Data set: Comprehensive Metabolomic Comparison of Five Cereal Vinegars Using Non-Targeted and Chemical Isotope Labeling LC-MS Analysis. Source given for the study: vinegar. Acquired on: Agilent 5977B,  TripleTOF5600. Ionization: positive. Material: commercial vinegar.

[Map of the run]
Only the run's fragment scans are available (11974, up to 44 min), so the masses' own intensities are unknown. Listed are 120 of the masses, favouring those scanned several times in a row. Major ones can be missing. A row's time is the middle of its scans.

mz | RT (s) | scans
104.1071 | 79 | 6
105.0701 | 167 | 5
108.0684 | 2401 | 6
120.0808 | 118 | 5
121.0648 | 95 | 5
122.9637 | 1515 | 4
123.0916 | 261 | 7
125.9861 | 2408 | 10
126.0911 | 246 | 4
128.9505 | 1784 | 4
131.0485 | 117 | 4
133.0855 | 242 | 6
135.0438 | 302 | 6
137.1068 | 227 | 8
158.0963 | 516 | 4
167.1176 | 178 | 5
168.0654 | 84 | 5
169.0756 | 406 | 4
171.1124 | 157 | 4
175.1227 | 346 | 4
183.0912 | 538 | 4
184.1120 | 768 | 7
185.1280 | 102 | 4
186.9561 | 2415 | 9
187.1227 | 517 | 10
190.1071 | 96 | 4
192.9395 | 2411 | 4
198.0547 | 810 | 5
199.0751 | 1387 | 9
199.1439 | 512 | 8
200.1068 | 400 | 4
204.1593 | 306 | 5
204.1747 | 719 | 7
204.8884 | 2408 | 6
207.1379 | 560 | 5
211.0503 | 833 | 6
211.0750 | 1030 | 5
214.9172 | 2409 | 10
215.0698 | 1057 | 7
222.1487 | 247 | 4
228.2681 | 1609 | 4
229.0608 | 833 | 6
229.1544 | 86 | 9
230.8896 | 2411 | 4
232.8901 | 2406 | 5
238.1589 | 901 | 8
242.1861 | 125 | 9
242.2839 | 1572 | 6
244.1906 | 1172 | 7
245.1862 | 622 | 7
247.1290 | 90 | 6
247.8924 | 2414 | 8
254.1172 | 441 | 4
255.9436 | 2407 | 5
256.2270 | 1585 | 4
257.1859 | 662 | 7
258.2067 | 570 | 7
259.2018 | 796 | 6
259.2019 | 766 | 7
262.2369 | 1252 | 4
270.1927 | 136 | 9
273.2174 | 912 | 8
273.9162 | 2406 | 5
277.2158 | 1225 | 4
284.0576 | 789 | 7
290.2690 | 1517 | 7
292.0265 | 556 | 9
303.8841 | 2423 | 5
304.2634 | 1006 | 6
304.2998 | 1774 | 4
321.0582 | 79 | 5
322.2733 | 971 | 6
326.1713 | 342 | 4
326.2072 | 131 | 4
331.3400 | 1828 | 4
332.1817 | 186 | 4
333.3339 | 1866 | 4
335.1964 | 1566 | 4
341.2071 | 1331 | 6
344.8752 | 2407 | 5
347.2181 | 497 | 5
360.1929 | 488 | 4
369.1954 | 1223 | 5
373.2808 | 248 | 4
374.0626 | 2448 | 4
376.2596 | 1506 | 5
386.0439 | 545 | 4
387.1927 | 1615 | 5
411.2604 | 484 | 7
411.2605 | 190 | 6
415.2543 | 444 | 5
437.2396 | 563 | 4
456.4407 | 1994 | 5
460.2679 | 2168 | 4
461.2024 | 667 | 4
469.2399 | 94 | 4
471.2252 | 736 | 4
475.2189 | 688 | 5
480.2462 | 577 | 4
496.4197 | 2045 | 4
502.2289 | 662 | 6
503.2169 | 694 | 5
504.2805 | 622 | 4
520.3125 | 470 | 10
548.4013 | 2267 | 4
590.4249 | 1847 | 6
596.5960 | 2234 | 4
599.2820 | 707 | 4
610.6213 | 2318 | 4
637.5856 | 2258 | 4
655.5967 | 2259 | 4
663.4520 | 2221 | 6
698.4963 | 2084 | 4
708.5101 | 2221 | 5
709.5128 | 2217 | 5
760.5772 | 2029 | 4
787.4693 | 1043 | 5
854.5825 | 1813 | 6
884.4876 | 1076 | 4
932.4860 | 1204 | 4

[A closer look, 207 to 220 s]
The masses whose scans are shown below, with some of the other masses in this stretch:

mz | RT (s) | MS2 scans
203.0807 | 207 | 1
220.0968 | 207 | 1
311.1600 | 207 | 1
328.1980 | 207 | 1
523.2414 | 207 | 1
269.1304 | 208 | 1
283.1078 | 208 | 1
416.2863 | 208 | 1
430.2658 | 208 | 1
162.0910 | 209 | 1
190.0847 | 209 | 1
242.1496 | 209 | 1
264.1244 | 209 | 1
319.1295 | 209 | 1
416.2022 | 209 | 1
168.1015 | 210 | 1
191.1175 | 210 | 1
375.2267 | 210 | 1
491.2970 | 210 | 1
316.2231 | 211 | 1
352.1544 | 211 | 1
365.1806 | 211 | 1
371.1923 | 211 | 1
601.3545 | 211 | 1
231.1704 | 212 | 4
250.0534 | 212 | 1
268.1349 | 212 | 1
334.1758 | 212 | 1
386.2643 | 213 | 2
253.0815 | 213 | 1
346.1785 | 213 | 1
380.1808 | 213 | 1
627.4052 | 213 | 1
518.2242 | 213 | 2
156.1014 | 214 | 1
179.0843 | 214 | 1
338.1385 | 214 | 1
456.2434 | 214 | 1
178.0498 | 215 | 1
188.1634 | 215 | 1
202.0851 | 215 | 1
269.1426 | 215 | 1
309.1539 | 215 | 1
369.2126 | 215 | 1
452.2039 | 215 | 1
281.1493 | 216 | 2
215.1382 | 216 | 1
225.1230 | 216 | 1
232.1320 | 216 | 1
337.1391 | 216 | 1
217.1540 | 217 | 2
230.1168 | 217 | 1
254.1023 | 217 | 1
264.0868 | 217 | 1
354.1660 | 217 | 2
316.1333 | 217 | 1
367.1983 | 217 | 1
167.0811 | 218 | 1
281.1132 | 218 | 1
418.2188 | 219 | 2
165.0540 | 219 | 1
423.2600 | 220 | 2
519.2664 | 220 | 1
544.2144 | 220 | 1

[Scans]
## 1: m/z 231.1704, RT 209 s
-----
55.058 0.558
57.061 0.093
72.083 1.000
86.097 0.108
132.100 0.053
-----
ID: Ion formula probably C11H23N2O3+. The call may need more than this one scan. Some main peaks are unassigned, so the spectrum may be mixed.

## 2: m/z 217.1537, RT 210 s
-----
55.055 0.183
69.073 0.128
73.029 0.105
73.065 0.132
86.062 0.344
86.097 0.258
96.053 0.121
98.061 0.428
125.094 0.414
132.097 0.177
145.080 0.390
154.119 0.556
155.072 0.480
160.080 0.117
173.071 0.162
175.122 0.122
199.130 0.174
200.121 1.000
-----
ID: By mass alone: 86.097 C5H12N+, 73.065 C4H9O+, 73.029 C3H5O2+. Commonly read as 86.097 (leucine or isoleucine immonium), though other structures fit.

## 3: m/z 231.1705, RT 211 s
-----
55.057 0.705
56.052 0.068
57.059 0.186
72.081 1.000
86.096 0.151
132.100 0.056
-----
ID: Ion formula probably C11H23N2O3+. The call may need more than this one scan. (p = 0.67).
Possible structures for C11H22N2O3 [M+H]+ (probability):
Valylleucine, CC(C)CC(NC(=O)C(N)C(C)C)C(=O)O 38%
ValylIsoleucine, CCC(C)C(NC(=O)C(N)C(C)C)C(=O)O 3%
other 59%
Peak formulas, by exact mass:
86.096: C5H12N+
72.081: C4H10N+

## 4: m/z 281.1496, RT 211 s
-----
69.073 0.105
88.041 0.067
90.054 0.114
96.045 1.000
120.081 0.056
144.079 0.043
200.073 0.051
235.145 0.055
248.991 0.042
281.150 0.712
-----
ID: Ion formula probably C14H21N2O4+. (p = 0.60).
Peak formulas, by exact mass:
281.150: C14H21N2O4+ (precursor)
235.145: C13H19N2O2+ (CH2O2 lost)
120.081: C8H10N+
96.045: C5H6NO+
90.054: C3H8NO2+

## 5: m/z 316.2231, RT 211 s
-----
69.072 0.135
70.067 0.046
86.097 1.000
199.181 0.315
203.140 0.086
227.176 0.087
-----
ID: Likely formula C15H29N3O4 ([M+H]+, ion C15H30N3O4+). (p = 0.99).
Possible structures for C15H29N3O4 [M+H]+ (probability):
Ile-Ile-Ala, CCC(C)C(N)C(=O)NC(C(=O)NC(C)C(=O)O)C(C)CC 4%
Leu-Leu-Ala, CC(C)CC(N)C(=O)NC(CC(C)C)C(=O)NC(C)C(=O)O 4%
Ile-Leu-Ala, CCC(C)C(N)C(=O)NC(CC(C)C)C(=O)NC(C)C(=O)O 4%
Leu-Ile-Ala, CCC(C)C(NC(=O)C(N)CC(C)C)C(=O)NC(C)C(=O)O 4%
other 84%
Peak formulas, by exact mass:
227.176: C12H23N2O2+ (C3H7NO2 lost)
203.140: C9H19N2O3+
199.181: C11H23N2O+
86.097: C5H12N+

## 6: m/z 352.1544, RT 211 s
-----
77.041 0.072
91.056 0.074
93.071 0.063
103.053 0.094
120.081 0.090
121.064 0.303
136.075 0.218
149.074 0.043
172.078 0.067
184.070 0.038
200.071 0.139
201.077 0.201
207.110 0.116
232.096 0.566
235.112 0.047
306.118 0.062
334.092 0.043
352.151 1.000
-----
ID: By mass alone: 120.081 C8H10N+, 93.071 C7H9+. Commonly read as 120.081 (phenylalanine immonium), though other structures fit.

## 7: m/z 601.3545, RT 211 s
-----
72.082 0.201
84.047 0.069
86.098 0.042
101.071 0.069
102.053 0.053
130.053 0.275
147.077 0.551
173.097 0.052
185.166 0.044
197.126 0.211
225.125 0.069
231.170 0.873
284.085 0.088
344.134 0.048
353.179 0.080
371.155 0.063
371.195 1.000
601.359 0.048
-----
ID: Likely formula C27H48N6O9 ([M+H]+, ion C27H49N6O9+). (p = 0.95). Likely class: Carboxylic acids and derivatives.
Peak formulas, by exact mass:
601.359: C27H49N6O9+ (precursor)
344.134: C15H22NO8+
284.085: C6H14N5O8+
231.170: C11H23N2O3+
225.125: C11H17N2O3+
197.126: C8H15N5O+•
185.166: C10H21N2O+
173.097: C12H13O+
147.077: C5H11N2O3+
130.053: C8H6N2+•
101.071: C4H9N2O+

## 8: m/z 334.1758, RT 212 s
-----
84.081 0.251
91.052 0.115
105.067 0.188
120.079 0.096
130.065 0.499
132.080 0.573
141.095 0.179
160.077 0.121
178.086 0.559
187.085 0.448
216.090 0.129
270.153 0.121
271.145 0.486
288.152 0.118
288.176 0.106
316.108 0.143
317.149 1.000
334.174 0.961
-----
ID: Ion formula C17H24N3O4+; adduct and structure open. (p = 0.98).
Peak formulas, by exact mass:
334.174: C17H24N3O4+ (precursor)
317.149: C17H21N2O4+ (NH3 lost)
271.145: C16H19N2O2+ (CH5NO2 lost)
216.090: C12H12N2O2+•
178.086: C10H12NO2+
160.077: C10H10NO+
132.080: C9H10N+
130.065: C9H8N+
105.067: C3H9N2O2+
84.081: C5H10N+

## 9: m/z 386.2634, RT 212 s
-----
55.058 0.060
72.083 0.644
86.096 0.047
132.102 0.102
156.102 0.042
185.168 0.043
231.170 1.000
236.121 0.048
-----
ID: Likely formula C19H35N3O5 ([M+H]+, ion C19H36N3O5+). (p = 0.98).
Peak formulas, by exact mass:
231.170: C11H23N2O3+
156.102: C8H14NO2+
132.102: C6H14NO2+
86.096: C5H12N+

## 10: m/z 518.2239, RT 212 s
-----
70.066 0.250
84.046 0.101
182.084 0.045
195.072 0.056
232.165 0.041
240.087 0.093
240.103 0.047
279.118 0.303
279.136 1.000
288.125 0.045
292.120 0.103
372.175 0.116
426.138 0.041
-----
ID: Ion formula probably C24H32N5O8+. (p = 0.54).
Peak formulas, by exact mass:
372.175: C16H26N3O7+
288.125: C16H18NO4+
279.136: C14H19N2O4+
240.103: C15H14NO2+
232.165: C10H22N3O3+
195.072: C4H11N4O5+
70.066: C4H8N+

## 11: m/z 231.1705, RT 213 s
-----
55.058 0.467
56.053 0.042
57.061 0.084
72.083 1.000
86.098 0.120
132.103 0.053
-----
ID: Ion formula probably C11H23N2O3+. The call may need more than this one scan. Some main peaks are unassigned, so the spectrum may be mixed.

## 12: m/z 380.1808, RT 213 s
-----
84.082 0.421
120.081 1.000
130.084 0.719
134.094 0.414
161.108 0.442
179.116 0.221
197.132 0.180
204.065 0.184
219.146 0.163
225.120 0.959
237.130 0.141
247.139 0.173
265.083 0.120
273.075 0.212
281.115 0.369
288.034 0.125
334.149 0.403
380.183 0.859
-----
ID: Ion formula probably C18H26N3O6+. The call may need more than this one scan. (p = 0.51).
Possible structures for C18H25N3O6 [M+H]+ (probability):
Asp-Phe-Val, CC(C)C(NC(=O)C(Cc1ccccc1)NC(=O)C(N)CC(=O)O)C(=O)O 27%
other 73%
Peak formulas, by exact mass:
380.183: C18H26N3O6+ (precursor)
281.115: C13H17N2O5+ (C5H9NO lost)
273.075: C15H13O5+
265.083: C12H13N2O5+
204.065: C11H10NO3+
197.132: C15H17+
161.108: C10H13N2+
120.081: C8H10N+

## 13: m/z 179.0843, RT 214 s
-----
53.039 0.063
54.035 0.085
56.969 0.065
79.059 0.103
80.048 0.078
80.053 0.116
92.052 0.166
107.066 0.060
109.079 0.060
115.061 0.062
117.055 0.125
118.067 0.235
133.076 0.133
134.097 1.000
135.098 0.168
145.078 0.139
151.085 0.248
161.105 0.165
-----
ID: By mass alone: 54.035 C3H4N+, 53.039 C4H5+.

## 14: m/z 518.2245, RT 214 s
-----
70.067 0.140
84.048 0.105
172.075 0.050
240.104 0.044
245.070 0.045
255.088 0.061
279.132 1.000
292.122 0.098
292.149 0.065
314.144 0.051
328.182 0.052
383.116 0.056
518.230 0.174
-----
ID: Likely formula C24H31N5O8 ([M+H]+, ion C24H32N5O8+). (p = 0.87).
Possible structures for C24H31N5O8 [M+H]+ (probability):
NC(=O)CCC(NC(=O)C1CCC(=O)N1)C(=O)N1CCCC1C(=O)NC(Cc1ccc(O)cc1)C(=O)O (in silico) 17%
other 83%
Peak formulas, by exact mass:
518.230: C24H32N5O8+ (precursor)
292.149: C11H22N3O6+
240.104: C15H14NO2+
172.075: C11H10NO+

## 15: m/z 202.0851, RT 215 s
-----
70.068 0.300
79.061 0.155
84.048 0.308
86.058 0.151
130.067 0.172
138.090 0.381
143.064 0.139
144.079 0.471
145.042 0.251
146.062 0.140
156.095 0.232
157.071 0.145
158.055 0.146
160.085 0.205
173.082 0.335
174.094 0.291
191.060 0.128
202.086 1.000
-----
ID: Not annotated.

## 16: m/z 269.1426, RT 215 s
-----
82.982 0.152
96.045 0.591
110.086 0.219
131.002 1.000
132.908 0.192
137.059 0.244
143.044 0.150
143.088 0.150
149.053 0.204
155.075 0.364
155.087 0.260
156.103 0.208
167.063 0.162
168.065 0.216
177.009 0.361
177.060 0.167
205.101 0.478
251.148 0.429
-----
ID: No confident match or formula.

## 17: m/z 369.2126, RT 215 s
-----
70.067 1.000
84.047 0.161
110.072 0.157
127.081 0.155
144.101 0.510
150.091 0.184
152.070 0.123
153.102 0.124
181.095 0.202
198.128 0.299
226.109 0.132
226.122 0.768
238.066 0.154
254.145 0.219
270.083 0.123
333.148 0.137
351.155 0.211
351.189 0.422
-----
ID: Ion formula probably C17H29N4O5+.

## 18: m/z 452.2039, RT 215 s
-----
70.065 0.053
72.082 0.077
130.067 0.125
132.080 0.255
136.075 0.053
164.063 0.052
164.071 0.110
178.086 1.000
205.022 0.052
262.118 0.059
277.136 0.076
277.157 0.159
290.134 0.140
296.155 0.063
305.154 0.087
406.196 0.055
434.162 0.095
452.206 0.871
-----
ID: By mass alone: 72.082 C4H10N+, 70.065 C4H8N+.

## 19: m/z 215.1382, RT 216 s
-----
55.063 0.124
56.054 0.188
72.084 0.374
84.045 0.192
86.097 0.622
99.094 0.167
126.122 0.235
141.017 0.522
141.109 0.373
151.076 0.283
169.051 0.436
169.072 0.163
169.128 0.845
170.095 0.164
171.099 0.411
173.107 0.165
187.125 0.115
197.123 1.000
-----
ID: Ion formula probably C10H19N2O3+. This ion alone may not settle the call. Some main peaks are unassigned, so the spectrum may be mixed.

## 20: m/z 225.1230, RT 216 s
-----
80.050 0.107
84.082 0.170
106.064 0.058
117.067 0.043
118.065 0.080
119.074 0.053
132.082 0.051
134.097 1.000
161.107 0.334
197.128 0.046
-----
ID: Ion formula probably C11H17N2O3+. (p = 0.63).
Peak formulas, by exact mass:
197.128: C10H17N2O2+ (CO lost)
161.107: C10H13N2+ (CH2O2 + H2O lost)
134.097: C9H12N+ (C2H5NO3 lost)
118.065: C8H8N+
117.067: C4H9N2O2+
106.064: C7H8N+
84.082: C5H10N+
80.050: C5H6N+

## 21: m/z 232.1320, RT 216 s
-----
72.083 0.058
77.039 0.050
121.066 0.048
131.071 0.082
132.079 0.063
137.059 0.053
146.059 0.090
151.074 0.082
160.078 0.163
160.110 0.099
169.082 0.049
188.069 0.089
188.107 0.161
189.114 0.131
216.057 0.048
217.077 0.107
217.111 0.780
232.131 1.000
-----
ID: By mass alone: 131.071 C6H11O3+, 77.039 C6H5+. Formula candidates: C14H18NO2+, score 0.33.

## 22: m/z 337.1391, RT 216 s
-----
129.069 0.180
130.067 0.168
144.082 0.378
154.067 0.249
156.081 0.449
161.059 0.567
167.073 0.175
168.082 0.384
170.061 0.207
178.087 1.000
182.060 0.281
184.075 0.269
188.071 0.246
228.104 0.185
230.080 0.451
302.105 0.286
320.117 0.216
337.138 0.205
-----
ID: Likely formula C16H20N2O6 ([M+H]+, ion C16H21N2O6+). (p = 0.84).
Peak formulas, by exact mass:
337.138: C16H21N2O6+ (precursor)
302.105: C16H16NO5+ (H2O + NH3 lost)
230.080: C13H12NO3+
188.071: C11H10NO2+
184.075: C12H10NO+
182.060: C12H8NO+
178.087: C10H12NO2+
170.061: C11H8NO+
168.082: C12H10N+
167.073: C12H9N+•
161.059: C10H9O2+
156.081: C11H10N+
129.069: C10H9+

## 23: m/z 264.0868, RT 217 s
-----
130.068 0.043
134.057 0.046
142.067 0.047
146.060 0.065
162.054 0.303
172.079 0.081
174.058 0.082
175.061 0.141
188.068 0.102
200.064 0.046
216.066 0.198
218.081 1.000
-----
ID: Likely formula C13H13NO5 ([M+H]+, ion C13H14NO5+). (p = 0.93).
Peak formulas, by exact mass:
218.081: C12H12NO3+ (CH2O2 lost)
216.066: C12H10NO3+ (CH4O2 lost)
175.061: C7H11O5+ (C6H3N lost)
146.060: C9H8NO+

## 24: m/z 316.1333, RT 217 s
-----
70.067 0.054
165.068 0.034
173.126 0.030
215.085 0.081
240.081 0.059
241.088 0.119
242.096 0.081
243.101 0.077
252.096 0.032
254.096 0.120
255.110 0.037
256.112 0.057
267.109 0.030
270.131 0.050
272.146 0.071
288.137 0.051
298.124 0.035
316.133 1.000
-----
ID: Ion formula probably C21H18NO2+. (p = 0.56).
Peak formulas, by exact mass:
316.133: C21H18NO2+ (precursor)
298.124: C21H16NO+ (H2O lost)
288.137: C20H18NO+ (CO lost)
272.146: C20H18N+ (CO2 lost)
256.112: C19H14N+ (C2H4O2 lost)
254.096: C19H12N+ (C2H6O2 lost)
242.096: C18H12N+ (C3H6O2 lost)
241.088: C18H11N+•
240.081: C18H10N+ (C3H8O2 lost)
215.085: C17H11+

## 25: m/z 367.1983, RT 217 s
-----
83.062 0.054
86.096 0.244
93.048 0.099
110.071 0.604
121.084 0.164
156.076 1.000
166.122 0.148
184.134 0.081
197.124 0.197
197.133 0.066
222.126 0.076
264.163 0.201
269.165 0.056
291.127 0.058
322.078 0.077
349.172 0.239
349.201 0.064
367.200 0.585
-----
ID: By mass alone: 156.076 C6H10N3O2+, 86.096 C5H12N+. Commonly read as 86.096 (leucine or isoleucine immonium), though other structures fit.

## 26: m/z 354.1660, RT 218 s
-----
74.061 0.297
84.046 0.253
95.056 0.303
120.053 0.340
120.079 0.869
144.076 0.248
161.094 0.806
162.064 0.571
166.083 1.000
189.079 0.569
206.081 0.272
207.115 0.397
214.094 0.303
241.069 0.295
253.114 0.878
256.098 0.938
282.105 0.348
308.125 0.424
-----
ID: Ion formula probably C16H24N3O6+. (p = 0.57).
Possible structures for C16H23N3O6 [M+H]+ (probability):
Thr-Ser-Phe, CC(O)C(N)C(=O)NC(CO)C(=O)NC(Cc1ccccc1)C(=O)O 11%
Ser-Thr-Phe, CC(O)C(NC(=O)C(N)CO)C(=O)NC(Cc1ccccc1)C(=O)O 6%
NC(CCO)C(=O)NC(CO)C(=O)NC(Cc1ccccc1)C(=O)O (in silico) 5%
other 78%
Peak formulas, by exact mass:
308.125: C14H18N3O5+ (C2H6O lost)
256.098: C15H14NO3+
241.069: C9H11N3O5+•
214.094: C9H14N2O4+•
206.081: C11H12NO3+
189.079: C11H11NO2+•
166.083: C4H12N3O4+
161.094: C9H11N3+•
144.076: C5H10N3O2+
74.061: C3H8NO+

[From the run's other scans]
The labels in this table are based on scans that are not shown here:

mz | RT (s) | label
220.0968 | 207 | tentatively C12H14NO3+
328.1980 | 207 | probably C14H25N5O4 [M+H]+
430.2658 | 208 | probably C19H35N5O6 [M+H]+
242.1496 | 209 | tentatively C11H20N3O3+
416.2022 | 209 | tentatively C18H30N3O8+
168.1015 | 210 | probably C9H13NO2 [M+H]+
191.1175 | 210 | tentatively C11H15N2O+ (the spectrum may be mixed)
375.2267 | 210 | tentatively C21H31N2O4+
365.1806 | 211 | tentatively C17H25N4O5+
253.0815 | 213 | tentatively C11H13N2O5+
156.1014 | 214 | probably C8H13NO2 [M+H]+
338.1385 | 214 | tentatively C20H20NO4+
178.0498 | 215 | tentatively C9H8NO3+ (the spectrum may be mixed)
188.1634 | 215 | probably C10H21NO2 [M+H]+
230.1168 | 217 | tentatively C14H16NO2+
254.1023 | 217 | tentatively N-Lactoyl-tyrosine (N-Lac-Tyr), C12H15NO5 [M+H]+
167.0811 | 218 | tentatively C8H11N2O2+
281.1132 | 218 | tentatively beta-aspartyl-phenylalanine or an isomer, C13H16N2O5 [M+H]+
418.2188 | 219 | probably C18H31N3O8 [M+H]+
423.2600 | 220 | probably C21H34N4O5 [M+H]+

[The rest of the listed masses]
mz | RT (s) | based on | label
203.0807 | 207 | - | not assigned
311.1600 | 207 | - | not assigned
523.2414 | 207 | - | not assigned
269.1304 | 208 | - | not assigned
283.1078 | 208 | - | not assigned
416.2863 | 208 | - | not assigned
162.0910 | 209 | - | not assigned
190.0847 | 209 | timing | probably [M+Na]+ of the molecule that gives 168.1015 (C9H13NO2)
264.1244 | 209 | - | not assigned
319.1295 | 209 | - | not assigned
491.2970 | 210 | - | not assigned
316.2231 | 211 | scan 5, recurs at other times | probably C15H29N3O4 [M+H]+ (perhaps background, or a peak's tail)
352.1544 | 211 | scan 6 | not assigned
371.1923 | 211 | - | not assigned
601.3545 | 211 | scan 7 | probably C27H48N6O9 [M+H]+
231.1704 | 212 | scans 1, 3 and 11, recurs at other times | tentatively C11H23N2O3+ (the spectrum may be mixed) (perhaps background, or a peak's tail)
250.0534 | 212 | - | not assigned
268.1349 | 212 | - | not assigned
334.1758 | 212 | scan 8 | C17H24N3O4+
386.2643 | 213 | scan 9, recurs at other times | probably C19H35N3O5 [M+H]+ (perhaps background, or a peak's tail)
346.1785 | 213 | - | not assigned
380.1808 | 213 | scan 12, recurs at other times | tentatively C18H26N3O6+ (perhaps background, or a peak's tail)
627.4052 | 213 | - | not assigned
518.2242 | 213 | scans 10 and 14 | probably C24H31N5O8 [M+H]+
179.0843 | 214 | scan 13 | not assigned
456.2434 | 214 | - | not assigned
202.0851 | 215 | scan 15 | not assigned
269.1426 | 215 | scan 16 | not assigned
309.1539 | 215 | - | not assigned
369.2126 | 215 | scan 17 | tentatively C17H29N4O5+
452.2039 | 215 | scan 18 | not assigned
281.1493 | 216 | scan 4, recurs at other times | tentatively C14H21N2O4+ (perhaps background, or a peak's tail)
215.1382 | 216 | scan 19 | tentatively C10H19N2O3+ (the spectrum may be mixed)
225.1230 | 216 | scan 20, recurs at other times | tentatively C11H17N2O3+ (perhaps background, or a peak's tail)
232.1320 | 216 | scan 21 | not assigned
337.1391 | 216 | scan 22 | probably C16H20N2O6 [M+H]+
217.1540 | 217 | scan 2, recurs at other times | not assigned (perhaps background, or a peak's tail)
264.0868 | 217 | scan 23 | probably C13H13NO5 [M+H]+
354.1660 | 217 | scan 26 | tentatively C16H24N3O6+
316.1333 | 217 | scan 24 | tentatively C21H18NO2+
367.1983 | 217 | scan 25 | not assigned
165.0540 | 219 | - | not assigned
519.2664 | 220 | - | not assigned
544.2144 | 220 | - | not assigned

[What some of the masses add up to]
- At 210 s, 2 masses probably come from one molecule, C9H13NO2: 168.1015 [M+H]+ and 190.0847 [M+Na]+.